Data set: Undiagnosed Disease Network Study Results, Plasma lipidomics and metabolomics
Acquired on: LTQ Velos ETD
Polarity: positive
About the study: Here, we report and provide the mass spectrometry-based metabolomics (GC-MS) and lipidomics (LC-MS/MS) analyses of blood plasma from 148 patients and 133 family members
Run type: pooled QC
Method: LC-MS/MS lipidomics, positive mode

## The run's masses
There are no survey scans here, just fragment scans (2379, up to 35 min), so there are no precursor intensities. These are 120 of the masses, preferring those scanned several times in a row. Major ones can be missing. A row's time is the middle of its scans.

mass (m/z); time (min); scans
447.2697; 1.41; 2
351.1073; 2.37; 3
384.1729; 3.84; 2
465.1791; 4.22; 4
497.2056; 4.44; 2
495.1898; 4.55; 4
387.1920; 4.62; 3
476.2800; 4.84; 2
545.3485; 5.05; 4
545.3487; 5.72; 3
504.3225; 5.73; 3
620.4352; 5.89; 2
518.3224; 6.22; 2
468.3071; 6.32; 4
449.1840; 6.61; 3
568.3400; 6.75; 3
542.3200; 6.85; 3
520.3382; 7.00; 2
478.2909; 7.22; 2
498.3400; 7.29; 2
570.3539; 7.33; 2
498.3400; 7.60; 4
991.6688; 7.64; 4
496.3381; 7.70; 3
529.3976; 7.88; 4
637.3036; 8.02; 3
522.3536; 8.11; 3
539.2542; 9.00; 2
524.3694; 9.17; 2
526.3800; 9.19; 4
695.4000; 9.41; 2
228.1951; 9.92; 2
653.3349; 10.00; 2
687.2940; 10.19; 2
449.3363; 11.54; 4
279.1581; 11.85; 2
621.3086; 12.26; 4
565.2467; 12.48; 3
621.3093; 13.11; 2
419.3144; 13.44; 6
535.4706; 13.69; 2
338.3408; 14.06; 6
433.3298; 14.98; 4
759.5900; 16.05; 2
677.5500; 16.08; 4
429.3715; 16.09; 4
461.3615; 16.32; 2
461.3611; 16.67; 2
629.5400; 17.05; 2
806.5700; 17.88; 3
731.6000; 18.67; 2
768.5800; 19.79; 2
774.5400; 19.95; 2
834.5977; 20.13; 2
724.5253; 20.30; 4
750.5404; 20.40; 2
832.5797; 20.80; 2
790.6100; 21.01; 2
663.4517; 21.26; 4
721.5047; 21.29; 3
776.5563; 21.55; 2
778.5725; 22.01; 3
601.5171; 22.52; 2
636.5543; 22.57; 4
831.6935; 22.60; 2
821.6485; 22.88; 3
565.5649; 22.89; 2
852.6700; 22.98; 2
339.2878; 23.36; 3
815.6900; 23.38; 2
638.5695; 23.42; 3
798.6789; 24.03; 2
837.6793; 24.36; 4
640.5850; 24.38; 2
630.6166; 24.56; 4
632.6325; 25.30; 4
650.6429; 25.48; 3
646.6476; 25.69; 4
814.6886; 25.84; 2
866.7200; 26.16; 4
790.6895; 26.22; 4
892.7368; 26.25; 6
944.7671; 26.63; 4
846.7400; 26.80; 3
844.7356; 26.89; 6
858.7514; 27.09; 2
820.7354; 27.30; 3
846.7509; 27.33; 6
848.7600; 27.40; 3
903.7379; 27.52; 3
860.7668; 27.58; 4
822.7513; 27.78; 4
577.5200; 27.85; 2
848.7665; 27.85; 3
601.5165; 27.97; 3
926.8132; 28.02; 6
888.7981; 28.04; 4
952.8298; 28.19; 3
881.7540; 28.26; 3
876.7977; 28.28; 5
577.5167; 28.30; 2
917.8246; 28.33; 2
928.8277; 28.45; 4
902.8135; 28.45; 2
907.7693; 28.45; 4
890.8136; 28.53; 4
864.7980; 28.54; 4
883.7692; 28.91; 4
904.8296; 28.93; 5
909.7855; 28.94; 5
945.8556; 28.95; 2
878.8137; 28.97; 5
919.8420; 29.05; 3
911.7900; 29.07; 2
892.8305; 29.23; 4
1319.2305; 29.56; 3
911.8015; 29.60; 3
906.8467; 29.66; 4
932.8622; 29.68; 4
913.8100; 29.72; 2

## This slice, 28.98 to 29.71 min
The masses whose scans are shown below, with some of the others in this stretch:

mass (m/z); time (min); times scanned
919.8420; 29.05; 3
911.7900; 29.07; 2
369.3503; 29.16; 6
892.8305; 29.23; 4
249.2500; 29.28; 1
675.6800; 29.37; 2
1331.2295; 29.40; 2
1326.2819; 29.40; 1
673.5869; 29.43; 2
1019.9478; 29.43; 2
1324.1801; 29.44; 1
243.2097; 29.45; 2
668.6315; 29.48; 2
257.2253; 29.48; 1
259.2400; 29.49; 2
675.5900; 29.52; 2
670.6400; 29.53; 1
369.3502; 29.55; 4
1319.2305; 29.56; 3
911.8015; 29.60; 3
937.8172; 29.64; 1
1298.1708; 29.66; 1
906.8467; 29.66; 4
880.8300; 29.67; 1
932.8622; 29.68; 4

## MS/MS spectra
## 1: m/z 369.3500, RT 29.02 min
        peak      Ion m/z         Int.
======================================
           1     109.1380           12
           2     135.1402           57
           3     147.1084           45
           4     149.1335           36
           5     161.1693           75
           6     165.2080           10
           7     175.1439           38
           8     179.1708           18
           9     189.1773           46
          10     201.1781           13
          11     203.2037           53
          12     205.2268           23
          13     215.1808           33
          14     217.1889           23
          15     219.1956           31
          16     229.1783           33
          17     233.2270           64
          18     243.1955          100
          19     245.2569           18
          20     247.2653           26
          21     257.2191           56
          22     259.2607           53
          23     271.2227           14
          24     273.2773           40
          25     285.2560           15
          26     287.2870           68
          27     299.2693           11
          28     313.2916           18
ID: Ion formula probably C27H45+. A better scan would help confirm this. Some main peaks are unassigned, so the spectrum may be mixed.

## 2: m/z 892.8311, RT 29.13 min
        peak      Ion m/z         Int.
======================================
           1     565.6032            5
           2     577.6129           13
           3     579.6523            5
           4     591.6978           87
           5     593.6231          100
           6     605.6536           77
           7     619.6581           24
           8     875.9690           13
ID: Likely formula C56H106O6 ([M+NH4]+, ion C56H110NO6+).

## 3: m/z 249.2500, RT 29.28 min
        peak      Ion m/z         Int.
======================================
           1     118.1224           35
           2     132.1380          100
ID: Formula: undetermined. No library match.

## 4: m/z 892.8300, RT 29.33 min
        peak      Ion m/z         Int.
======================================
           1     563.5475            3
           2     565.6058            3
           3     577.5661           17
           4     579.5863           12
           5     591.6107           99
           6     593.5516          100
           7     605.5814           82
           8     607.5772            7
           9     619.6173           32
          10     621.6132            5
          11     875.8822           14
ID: Ion formula C56H110NO6+; adduct and structure open. A better scan would help confirm this.

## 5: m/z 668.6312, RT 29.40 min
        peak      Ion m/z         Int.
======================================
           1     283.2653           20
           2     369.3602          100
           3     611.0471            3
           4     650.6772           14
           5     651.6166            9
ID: Ion formula probably C45H82NO2+.

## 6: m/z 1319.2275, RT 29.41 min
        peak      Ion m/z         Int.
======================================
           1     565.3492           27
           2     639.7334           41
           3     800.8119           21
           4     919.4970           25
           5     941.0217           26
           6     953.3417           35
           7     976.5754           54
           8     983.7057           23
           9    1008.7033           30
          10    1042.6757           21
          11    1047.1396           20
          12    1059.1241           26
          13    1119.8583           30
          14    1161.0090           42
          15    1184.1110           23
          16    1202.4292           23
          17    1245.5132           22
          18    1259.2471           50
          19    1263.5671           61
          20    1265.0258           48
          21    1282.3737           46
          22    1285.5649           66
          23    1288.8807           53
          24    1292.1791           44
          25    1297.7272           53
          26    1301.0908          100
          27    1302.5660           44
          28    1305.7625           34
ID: Ion formula probably C90H160NO4+. Another ion of the same compound would help confirm this.

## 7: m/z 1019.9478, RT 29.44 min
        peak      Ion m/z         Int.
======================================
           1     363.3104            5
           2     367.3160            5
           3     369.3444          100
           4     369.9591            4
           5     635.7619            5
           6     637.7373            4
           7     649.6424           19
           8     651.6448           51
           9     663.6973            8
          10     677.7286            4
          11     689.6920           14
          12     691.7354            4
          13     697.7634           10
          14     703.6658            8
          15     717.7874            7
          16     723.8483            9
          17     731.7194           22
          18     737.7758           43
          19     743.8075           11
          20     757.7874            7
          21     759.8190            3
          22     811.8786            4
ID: Ion formula probably C72H123O2+. A better scan would help confirm this. Some main peaks are unassigned, so the spectrum may be mixed.

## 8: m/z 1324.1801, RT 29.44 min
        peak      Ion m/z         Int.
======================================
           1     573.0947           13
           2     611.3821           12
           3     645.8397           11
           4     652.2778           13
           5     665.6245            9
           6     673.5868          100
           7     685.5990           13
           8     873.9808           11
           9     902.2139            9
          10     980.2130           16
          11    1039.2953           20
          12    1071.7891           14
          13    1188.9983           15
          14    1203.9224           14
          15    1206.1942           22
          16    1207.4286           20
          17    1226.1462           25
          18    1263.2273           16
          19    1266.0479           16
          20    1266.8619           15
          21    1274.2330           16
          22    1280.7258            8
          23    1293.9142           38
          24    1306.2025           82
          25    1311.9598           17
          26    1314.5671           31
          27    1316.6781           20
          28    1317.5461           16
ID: Ion formula probably C90H156NaO4+. Another ion of the same compound would help confirm this.

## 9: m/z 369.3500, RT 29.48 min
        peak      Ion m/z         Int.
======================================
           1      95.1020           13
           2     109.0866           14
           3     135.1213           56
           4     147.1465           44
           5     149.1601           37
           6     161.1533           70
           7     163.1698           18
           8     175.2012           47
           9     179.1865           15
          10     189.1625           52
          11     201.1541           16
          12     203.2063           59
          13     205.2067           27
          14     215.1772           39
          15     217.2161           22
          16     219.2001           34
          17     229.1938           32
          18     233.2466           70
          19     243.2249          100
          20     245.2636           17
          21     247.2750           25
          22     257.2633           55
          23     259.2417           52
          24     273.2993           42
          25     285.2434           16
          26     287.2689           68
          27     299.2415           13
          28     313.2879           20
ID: Ion formula probably C27H45+. A better scan would help confirm this. Some main peaks are unassigned, so the spectrum may be mixed.

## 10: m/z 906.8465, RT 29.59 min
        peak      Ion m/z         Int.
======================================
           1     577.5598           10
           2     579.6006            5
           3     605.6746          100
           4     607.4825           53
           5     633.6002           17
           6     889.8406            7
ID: Ion formula probably C57H112NO6+.

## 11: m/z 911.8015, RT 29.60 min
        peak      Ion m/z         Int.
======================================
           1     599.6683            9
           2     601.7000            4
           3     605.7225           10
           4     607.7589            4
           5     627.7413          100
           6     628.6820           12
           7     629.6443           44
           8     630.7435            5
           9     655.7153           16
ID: Ion formula C57H108NaO6+; adduct and structure open. A better scan would help confirm this.

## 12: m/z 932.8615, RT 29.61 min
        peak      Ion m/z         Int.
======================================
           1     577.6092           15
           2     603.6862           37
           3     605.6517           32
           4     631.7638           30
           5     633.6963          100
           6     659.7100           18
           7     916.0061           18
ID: Ion formula probably C59H114NO6+. A better scan would help confirm this.

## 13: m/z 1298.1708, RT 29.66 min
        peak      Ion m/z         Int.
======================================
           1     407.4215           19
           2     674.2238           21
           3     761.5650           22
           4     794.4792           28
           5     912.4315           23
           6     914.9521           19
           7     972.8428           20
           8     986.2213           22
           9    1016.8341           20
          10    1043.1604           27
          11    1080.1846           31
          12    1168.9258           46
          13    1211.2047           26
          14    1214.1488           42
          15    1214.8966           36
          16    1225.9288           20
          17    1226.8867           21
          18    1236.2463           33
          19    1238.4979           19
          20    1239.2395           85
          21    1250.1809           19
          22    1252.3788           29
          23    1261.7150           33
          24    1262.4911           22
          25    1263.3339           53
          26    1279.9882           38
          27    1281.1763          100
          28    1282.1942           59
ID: Ion formula probably C90H153O4+. Another ion of the same compound would help confirm this.

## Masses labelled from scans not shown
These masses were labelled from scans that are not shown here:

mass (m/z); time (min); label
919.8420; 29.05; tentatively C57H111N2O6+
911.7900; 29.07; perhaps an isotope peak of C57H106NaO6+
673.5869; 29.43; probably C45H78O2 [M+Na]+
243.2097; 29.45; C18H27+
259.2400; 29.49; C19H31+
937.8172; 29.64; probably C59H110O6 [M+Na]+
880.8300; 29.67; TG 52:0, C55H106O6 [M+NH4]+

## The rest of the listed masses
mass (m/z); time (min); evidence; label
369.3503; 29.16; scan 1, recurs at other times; tentatively C27H45+ (the spectrum may be mixed) (perhaps background, or a peak's tail)
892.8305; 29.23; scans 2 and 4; probably C56H106O6 [M+NH4]+
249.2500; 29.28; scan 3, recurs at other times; unlabelled (perhaps background, or a peak's tail)
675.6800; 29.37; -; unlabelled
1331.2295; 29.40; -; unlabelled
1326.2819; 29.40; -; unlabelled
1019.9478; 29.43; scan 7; tentatively C72H123O2+ (the spectrum may be mixed)
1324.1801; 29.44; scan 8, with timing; probably [2M+Na]+ of the molecule that gives 673.5869 (C45H78O2)
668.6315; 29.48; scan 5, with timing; probably [M+NH4]+ of the molecule that gives 673.5869 (C45H78O2)
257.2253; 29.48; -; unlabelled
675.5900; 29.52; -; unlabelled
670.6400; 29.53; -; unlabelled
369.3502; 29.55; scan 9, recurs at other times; tentatively C27H45+ (the spectrum may be mixed) (perhaps background, or a peak's tail)
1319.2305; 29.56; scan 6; tentatively C90H160NO4+
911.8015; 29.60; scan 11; probably C57H108NaO6+
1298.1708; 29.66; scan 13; tentatively C90H153O4+
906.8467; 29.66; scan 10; tentatively C57H112NO6+
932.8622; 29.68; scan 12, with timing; probably [M+NH4]+ of the molecule that gives 937.8172 (C59H110O6)

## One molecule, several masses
- At 29.43 min, 3 masses probably come from one molecule, C45H78O2: 673.5869 [M+Na]+, 668.6315 [M+NH4]+ and 1324.1801 [2M+Na]+.
- At 29.64 min, 2 masses probably come from one molecule, C59H110O6: 937.8172 [M+Na]+ and 932.8622 [M+NH4]+.